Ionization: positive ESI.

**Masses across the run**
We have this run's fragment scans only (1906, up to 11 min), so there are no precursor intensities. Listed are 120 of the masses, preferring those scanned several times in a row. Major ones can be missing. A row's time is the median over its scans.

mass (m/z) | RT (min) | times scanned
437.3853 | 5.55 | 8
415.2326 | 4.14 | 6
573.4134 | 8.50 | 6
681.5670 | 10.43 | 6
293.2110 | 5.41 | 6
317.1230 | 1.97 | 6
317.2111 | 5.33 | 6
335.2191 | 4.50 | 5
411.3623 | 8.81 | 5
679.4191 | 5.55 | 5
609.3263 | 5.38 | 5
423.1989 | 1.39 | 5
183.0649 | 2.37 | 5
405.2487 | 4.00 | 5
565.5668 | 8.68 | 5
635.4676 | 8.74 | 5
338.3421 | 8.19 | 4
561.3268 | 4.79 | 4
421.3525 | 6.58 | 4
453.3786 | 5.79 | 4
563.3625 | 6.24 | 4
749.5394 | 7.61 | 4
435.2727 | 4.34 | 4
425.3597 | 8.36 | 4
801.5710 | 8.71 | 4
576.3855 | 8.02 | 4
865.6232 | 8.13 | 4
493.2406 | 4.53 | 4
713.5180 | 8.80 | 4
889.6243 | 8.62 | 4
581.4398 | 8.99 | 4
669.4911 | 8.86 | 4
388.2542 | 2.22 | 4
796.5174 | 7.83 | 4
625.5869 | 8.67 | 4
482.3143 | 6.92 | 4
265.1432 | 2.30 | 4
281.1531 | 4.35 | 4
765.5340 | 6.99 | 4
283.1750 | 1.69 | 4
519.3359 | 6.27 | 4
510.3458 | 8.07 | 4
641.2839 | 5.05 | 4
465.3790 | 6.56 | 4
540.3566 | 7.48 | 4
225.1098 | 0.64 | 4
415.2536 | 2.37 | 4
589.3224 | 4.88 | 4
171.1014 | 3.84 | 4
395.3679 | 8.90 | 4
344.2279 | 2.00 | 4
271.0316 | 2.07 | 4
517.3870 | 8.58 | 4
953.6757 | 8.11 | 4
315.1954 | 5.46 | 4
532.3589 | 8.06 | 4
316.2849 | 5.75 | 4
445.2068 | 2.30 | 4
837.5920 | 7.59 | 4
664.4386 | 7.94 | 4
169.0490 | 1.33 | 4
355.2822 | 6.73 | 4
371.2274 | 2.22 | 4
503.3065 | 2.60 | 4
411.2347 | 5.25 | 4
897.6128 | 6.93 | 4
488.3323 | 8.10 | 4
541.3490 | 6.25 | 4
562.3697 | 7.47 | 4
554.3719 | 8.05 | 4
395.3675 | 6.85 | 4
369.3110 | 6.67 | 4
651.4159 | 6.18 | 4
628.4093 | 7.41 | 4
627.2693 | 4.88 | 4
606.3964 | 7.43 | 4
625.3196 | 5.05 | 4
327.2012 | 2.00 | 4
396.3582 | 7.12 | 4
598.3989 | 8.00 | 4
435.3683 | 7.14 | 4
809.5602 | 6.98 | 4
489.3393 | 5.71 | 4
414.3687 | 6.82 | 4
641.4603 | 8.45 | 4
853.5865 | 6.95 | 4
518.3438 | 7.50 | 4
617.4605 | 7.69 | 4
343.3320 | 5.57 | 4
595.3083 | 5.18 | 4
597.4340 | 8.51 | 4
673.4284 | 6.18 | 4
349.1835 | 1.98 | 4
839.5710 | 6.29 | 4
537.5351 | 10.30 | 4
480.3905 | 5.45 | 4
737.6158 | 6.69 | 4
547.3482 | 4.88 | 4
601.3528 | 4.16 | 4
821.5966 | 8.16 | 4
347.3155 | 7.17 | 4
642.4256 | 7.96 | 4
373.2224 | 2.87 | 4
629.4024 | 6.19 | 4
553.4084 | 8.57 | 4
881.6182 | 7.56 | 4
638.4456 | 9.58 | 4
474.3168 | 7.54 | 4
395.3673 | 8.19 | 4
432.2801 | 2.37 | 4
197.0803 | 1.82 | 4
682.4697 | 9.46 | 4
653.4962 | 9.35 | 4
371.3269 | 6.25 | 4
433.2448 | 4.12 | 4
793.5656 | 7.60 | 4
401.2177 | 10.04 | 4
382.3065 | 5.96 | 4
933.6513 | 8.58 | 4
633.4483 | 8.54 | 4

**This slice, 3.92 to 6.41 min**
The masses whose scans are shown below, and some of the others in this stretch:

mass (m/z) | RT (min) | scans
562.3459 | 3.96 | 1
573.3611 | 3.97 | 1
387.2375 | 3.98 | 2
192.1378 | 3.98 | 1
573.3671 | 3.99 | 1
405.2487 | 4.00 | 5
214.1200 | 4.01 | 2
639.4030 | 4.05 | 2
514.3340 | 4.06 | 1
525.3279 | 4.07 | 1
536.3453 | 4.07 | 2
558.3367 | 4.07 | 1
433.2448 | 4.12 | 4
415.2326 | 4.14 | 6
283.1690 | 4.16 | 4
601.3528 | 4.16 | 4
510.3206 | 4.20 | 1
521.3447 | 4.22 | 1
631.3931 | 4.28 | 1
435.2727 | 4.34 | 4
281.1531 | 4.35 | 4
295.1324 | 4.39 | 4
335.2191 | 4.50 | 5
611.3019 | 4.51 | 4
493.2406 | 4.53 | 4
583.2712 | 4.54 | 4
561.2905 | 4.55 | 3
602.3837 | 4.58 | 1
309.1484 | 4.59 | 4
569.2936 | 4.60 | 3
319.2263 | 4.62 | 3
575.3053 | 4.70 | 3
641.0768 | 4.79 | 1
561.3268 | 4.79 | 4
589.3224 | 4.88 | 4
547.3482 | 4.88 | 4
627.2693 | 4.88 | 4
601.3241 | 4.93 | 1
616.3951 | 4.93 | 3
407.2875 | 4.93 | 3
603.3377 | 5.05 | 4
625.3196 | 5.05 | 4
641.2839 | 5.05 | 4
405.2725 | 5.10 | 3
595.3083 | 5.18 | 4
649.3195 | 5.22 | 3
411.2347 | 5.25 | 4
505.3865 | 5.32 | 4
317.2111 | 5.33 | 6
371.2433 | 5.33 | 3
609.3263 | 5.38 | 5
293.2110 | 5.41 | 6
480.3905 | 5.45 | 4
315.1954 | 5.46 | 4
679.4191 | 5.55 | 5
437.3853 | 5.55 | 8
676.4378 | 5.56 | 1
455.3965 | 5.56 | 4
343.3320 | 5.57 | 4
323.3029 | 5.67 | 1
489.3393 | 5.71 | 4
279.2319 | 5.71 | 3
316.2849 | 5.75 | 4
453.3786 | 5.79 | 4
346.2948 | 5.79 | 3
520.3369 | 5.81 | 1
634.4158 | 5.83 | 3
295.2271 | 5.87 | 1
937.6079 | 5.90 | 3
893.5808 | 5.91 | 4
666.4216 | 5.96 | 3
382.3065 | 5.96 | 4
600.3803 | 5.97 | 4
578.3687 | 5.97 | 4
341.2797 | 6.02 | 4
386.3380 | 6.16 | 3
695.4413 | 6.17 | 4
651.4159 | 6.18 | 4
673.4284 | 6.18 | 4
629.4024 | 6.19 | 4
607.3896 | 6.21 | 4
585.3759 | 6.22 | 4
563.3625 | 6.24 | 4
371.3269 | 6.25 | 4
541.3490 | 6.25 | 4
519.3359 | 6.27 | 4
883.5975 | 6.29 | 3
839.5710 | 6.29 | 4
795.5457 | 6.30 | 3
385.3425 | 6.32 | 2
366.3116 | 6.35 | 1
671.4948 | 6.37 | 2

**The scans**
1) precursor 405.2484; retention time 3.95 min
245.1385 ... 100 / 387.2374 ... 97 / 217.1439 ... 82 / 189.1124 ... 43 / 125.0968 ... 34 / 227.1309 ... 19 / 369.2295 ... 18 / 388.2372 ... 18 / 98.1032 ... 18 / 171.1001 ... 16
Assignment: Ion formula probably C20H37O8+.
Fragment ions:
  387.2374 C20H35O7+
  245.1385 C12H21O5+
  217.1439 C11H21O4+
  189.1124 C9H17O4+
  125.0968 C8H13O+

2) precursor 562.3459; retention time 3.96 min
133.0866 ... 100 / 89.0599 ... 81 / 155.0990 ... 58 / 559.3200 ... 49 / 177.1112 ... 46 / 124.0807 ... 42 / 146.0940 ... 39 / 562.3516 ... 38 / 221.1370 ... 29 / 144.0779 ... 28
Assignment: Low-mass fragments fit 89.0599 C4H9O2+.

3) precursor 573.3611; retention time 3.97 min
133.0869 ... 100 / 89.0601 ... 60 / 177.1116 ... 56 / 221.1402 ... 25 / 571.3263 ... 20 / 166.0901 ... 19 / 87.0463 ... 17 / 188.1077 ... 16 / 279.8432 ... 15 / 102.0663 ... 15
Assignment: Ion formula probably C30H53O10+. A better scan would help confirm this.

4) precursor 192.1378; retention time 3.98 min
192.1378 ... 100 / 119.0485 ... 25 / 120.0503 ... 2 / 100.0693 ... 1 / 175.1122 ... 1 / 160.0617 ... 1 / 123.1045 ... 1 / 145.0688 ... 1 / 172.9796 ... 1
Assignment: Composition C12H18NO+; not identified further.
Fragment ions:
  192.1378 C12H18NO+ precursor
  119.0485 C8H7O+

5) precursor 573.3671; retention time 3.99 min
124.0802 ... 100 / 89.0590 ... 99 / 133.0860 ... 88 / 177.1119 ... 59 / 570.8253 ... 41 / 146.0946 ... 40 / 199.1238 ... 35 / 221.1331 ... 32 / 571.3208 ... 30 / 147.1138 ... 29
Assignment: Low-mass fragments fit 133.0860 C6H13O3+, 89.0590 C4H9O2+.

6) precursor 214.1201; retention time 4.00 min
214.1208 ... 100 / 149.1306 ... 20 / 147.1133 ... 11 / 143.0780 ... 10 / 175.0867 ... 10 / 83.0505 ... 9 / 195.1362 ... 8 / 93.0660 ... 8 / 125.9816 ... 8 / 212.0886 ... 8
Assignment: Composition C12H17NNaO+; not identified further. Another ion of the same compound would help confirm this.

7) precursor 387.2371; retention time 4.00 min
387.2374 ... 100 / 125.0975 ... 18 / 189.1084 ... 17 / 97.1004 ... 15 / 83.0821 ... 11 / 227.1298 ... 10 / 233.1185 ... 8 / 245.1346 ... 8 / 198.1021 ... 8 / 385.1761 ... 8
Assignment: Ion formula probably C20H35O7+. A better scan would help confirm this.

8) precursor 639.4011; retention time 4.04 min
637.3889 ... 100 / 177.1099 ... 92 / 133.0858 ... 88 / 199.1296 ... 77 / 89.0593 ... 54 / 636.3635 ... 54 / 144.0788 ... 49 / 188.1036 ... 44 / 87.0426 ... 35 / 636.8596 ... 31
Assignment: Low-mass fragments fit 133.0858 C6H13O3+, 89.0593 C4H9O2+.

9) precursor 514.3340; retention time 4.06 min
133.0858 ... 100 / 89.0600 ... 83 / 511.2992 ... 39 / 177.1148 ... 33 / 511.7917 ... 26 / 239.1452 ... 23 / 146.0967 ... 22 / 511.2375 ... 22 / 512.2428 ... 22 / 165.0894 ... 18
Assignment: Low-mass fragments fit 146.0967 C10H12N+, 133.0858 C6H13O3+, 89.0600 C4H9O2+.

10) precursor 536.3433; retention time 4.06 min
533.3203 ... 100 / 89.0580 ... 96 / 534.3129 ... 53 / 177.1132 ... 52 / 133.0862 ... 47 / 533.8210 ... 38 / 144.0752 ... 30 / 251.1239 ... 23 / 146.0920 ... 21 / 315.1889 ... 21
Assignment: Ion formula probably C26H50NO10+. A better scan would help confirm this.

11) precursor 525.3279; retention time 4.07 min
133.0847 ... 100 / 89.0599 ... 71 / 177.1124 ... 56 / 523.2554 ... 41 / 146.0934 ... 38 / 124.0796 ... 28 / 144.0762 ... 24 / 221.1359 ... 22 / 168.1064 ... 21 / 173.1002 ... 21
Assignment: Low-mass fragments fit 144.0762 C5H10N3O2+, 89.0599 C4H9O2+.

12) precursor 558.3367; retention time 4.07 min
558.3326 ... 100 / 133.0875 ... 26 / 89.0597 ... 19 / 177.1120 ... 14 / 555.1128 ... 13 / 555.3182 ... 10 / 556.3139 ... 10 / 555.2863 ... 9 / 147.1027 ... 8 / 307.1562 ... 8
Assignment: Low-mass fragments fit 89.0597 C4H9O2+.

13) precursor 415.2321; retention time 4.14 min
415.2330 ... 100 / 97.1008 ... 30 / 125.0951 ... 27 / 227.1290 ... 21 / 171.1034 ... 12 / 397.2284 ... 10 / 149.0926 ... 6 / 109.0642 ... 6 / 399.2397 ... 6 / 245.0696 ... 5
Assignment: Ion formula probably C21H35O8+. A better scan would help confirm this.

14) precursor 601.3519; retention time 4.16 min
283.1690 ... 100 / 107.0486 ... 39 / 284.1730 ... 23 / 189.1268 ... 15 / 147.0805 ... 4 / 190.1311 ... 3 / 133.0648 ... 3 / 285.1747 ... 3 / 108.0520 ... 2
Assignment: Ion formula probably C38H49O6+.
Fragment ions:
  283.1690 C19H23O2+
  189.1268 C13H17O+
  147.0805 C10H11O+
  107.0486 C7H7O+

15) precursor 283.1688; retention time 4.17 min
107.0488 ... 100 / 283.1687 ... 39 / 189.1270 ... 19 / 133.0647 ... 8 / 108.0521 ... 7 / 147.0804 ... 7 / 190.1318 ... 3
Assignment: Composition C19H23O2+; not identified further.
Fragment ions:
  283.1687 C19H23O2+ precursor
  189.1270 C13H17O+
  147.0804 C10H11O+
  133.0647 C9H9O+
  107.0488 C7H7O+

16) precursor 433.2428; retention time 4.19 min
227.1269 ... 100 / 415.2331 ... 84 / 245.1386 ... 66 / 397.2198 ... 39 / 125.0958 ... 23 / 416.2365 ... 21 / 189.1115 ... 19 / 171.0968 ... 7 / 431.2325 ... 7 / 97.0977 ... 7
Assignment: Ion formula probably C21H37O9+.
Fragment ions:
  415.2331 C21H35O8+
  397.2198 C21H33O7+
  245.1386 C12H21O5+
  227.1269 C12H19O4+
  189.1115 C9H17O4+
  125.0958 C8H13O+

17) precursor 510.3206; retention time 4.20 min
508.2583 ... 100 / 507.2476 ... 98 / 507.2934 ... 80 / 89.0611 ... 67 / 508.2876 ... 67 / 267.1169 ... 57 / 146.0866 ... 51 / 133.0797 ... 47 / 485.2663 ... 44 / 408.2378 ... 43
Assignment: Ion formula probably C31H44NO5+. The call may need more than this one scan. Some main peaks are unassigned, so the spectrum may be mixed.

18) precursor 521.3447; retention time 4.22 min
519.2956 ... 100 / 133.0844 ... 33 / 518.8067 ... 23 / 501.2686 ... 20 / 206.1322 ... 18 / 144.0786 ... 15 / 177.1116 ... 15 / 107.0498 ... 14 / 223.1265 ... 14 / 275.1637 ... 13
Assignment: Ion formula probably C30H49O7+. A better scan would help confirm this.

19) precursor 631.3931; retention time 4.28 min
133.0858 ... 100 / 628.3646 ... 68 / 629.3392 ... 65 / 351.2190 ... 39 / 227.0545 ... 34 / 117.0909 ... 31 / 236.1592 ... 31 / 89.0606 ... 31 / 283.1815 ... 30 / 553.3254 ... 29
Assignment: Low-mass fragments fit 133.0858 C6H13O3+, 117.0909 C6H13O2+.

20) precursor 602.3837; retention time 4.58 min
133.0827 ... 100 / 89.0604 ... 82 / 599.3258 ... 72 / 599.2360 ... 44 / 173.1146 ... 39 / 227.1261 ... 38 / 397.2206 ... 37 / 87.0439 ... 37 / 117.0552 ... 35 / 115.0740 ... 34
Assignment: Low-mass fragments fit 87.0439 C4H7O2+.

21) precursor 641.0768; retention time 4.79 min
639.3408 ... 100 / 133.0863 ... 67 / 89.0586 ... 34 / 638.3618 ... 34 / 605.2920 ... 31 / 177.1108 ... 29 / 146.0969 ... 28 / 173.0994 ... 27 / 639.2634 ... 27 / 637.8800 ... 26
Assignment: Low-mass fragments fit 146.0969 C10H12N+, 133.0863 C6H13O3+.

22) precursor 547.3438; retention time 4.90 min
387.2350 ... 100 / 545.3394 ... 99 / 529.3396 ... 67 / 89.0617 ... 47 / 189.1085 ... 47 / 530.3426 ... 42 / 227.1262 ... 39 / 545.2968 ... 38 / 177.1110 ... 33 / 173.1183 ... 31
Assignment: Ion formula probably C26H52NaO10+. Another ion of the same compound would help confirm this.

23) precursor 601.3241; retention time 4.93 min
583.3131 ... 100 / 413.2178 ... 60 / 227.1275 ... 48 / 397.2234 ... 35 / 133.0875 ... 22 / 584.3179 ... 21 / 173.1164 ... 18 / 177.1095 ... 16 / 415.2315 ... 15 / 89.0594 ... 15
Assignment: Ion formula probably C30H49O12+. A better scan would help confirm this.

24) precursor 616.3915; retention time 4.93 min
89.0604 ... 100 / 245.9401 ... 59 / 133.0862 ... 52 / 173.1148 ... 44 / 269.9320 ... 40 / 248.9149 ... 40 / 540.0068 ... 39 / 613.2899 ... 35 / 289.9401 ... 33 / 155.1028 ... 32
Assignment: Ion formula probably C28H58NO13+. The call may need more than this one scan. Some main peaks are unassigned, so the spectrum may be mixed.

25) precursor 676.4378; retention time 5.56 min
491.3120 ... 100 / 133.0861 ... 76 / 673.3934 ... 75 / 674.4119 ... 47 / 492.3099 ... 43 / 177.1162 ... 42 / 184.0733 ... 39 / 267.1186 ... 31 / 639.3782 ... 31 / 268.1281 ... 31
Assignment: Low-mass fragments fit 133.0861 C6H13O3+.

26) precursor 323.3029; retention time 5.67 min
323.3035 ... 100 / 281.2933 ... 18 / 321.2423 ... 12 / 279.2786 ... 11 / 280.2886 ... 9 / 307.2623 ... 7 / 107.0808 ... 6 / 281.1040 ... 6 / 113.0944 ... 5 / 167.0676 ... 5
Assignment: Low-mass fragments fit 107.0808 C3H11N2O2+.

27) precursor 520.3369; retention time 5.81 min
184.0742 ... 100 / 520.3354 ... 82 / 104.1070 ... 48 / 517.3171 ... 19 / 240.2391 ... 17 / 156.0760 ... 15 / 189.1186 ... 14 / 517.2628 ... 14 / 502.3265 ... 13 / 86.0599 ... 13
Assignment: [M+H]+ of LPC 18:2, C26H50NO7P (rule-based lipid annotation).
Fragment ions:
  520.3354 C26H51NO7P+ precursor
  502.3265 C26H49NO6P+
  104.1070 C5H14NO+
  86.0599 C4H8NO+

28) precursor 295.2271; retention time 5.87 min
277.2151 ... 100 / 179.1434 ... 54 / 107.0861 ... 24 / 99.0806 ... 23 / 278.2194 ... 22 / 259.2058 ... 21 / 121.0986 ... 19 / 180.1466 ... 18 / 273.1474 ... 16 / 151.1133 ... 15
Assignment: Composition C18H31O3+; not identified further.
Fragment ions:
  277.2151 C18H29O2+
  259.2058 C18H27O+
  179.1434 C12H19O+
  107.0861 C8H11+
  99.0806 C6H11O+

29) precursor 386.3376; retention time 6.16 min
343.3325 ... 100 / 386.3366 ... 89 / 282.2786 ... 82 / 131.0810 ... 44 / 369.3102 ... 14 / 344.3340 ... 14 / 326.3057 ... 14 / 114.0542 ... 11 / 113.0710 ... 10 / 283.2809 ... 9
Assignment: Ion C21H44N3O3+, likely [M+H]+ of C21H43N3O3; structure open.
Fragment ions:
  386.3366 C21H44N3O3+ precursor
  369.3102 C21H41N2O3+
  343.3325 C20H43N2O2+
  326.3057 C20H40NO2+
  282.2786 C18H36NO+
  131.0810 C5H11N2O2+
  114.0542 C5H8NO2+
  113.0710 C5H9N2O+
Ranked candidates for C21H43N3O3 [M+H]+:
  CCCCCCCCCCCCCCCC(=O)NCCN(CCO)C(N)=O (in silico): 0.21
  something else: 0.79

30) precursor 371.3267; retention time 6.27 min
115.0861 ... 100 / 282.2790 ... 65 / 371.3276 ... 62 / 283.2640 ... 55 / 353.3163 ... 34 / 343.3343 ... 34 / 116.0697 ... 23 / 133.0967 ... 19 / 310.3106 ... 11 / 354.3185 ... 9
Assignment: Composition C21H43N2O3+; not identified further.
Fragment ions:
  371.3276 C21H43N2O3+ precursor
  353.3163 C21H41N2O2+
  310.3106 C20H40NO+
  283.2640 C18H35O2+
  282.2790 C18H36NO+
  133.0967 C5H13N2O2+
  116.0697 C5H10NO2+
  115.0861 C5H11N2O+

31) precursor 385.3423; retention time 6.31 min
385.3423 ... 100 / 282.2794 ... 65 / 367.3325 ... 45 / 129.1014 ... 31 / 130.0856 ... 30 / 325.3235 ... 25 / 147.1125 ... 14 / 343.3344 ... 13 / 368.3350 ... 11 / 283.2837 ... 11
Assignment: Ion C22H45N2O3+, likely [M+H]+ of C22H44N2O3; structure open.
Fragment ions:
  385.3423 C22H45N2O3+ precursor
  367.3325 C22H43N2O2+
  282.2794 C18H36NO+
  147.1125 C6H15N2O2+
  130.0856 C6H12NO2+
  129.1014 C6H13N2O+
Ranked candidates for C22H44N2O3 [M+H]+:
  CCCCCCCCCCCCCCCC(=O)NCCN(CCO)C(C)=O (in silico): 0.16
  something else: 0.84

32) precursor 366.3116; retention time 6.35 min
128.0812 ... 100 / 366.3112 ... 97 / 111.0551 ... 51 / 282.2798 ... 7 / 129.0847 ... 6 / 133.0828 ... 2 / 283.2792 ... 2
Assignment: Ion C21H40N3O2+, likely [M+H]+ of C21H39N3O2; structure open.
Fragment ions:
  366.3112 C21H40N3O2+ precursor
  282.2798 C18H36NO+
  128.0812 C5H10N3O+
  111.0551 C5H7N2O+

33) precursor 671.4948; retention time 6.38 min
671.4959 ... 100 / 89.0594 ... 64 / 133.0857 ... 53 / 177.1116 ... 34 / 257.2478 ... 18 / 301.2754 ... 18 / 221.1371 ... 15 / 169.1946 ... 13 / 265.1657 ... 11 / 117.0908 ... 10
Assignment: Ion C34H71O12+, likely [M+H]+ of C34H70O12; structure open. Class: Organooxygen compounds.
Fragment ions:
  671.4959 C34H71O12+ precursor
  257.2478 C16H33O2+
  221.1371 C10H21O5+
  169.1946 C12H25+
  133.0857 C6H13O3+
  117.0908 C6H13O2+
  89.0594 C4H9O2+
Ranked candidates for C34H70O12 [M+H]+:
  CCCCCCCCCCCCOCCOCCOCCOCCOCCOCCOCCOCCOCCOCCOCCO: 0.45
  something else: 0.55

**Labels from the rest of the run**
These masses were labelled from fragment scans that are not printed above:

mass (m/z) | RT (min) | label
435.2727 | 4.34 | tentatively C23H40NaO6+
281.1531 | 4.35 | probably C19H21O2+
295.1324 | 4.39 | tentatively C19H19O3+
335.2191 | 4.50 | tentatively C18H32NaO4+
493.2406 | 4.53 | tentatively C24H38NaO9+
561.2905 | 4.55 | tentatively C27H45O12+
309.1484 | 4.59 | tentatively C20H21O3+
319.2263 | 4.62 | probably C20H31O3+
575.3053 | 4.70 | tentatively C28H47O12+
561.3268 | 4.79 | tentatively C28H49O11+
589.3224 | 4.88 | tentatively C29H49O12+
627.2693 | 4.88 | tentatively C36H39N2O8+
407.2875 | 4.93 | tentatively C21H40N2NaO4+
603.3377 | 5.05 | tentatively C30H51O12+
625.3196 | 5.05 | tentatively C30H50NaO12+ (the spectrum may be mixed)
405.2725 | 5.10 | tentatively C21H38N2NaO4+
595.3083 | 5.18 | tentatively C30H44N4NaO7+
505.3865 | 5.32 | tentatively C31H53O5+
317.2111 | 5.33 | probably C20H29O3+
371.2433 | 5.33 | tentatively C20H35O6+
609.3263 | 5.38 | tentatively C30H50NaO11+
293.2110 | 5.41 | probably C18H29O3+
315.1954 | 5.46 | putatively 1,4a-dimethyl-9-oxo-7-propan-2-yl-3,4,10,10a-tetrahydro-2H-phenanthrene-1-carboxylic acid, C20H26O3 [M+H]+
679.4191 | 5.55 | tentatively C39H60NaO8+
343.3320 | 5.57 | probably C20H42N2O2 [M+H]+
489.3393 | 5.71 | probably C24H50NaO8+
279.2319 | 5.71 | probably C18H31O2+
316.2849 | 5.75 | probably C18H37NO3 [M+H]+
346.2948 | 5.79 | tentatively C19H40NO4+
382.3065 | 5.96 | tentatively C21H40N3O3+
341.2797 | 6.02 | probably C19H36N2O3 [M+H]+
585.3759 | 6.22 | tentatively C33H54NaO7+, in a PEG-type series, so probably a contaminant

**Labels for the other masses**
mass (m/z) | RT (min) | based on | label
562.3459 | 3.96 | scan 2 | not assigned
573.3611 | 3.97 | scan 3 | tentatively C30H53O10+
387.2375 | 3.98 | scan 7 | tentatively C20H35O7+
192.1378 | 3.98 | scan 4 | C12H18NO+
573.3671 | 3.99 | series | likely a PEG-type polymer or detergent, in a series 44.026 Da apart in neutral mass
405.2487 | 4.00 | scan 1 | tentatively C20H37O8+
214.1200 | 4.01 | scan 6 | probably C12H17NNaO+
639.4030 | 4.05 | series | likely a PEG-type polymer or detergent, in a series 44.026 Da apart in neutral mass
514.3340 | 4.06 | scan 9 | not assigned
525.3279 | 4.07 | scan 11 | not assigned
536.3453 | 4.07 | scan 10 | tentatively C26H50NO10+
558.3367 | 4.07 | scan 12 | not assigned
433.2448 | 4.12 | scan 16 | tentatively C21H37O9+
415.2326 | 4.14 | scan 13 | tentatively C21H35O8+
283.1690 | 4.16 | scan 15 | C19H23O2+
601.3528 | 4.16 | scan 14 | tentatively C38H49O6+
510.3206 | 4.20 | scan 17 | tentatively C31H44NO5+ (the spectrum may be mixed)
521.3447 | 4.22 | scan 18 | tentatively C30H49O7+
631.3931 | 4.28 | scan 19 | not assigned
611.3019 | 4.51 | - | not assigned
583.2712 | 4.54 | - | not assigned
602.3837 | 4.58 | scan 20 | not assigned
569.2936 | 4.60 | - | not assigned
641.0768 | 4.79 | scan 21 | not assigned
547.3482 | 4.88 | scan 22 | tentatively C26H52NaO10+
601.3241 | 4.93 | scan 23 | tentatively C30H49O12+
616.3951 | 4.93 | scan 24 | tentatively C28H58NO13+ (the spectrum may be mixed)
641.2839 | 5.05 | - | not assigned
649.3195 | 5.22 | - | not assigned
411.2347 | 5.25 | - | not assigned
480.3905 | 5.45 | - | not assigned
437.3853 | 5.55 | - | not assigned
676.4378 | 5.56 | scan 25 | not assigned
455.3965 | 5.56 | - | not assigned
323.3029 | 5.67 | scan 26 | not assigned
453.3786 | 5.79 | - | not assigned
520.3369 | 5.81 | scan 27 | LPC 18:2, C26H50NO7P [M+H]+
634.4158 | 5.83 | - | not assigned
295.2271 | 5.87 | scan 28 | C18H31O3+
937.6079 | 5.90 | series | likely a PEG-type polymer or detergent, in a series 44.026 Da apart in neutral mass
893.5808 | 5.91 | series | likely a PEG-type polymer or detergent, in a series 44.026 Da apart in neutral mass
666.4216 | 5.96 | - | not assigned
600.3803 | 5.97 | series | likely a PEG-type polymer or detergent, in a series 44.026 Da apart in neutral mass
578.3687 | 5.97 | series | likely a PEG-type polymer or detergent, in a series 44.026 Da apart in neutral mass
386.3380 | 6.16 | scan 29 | probably C21H43N3O3 [M+H]+
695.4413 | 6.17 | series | likely a PEG-type polymer or detergent, in a series 44.026 Da apart in neutral mass
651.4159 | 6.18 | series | likely a PEG-type polymer or detergent, in a series 44.026 Da apart in neutral mass
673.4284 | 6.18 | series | likely a PEG-type polymer or detergent, in a series 44.026 Da apart in neutral mass
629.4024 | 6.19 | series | likely a PEG-type polymer or detergent, in a series 44.026 Da apart in neutral mass
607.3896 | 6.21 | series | likely a PEG-type polymer or detergent, in a series 44.026 Da apart in neutral mass
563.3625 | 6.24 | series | likely a PEG-type polymer or detergent, in a series 44.026 Da apart in neutral mass
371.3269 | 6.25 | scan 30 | C21H43N2O3+
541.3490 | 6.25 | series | likely a PEG-type polymer or detergent, in a series 44.026 Da apart in neutral mass
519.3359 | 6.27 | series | likely a PEG-type polymer or detergent, in a series 44.026 Da apart in neutral mass
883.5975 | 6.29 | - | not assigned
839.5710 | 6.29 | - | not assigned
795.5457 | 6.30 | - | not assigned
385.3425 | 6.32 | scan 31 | probably C22H44N2O3 [M+H]+
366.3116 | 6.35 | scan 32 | probably C21H39N3O2 [M+H]+
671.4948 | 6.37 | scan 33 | probably C34H70O12 [M+H]+, in a PEG-type series, so probably a contaminant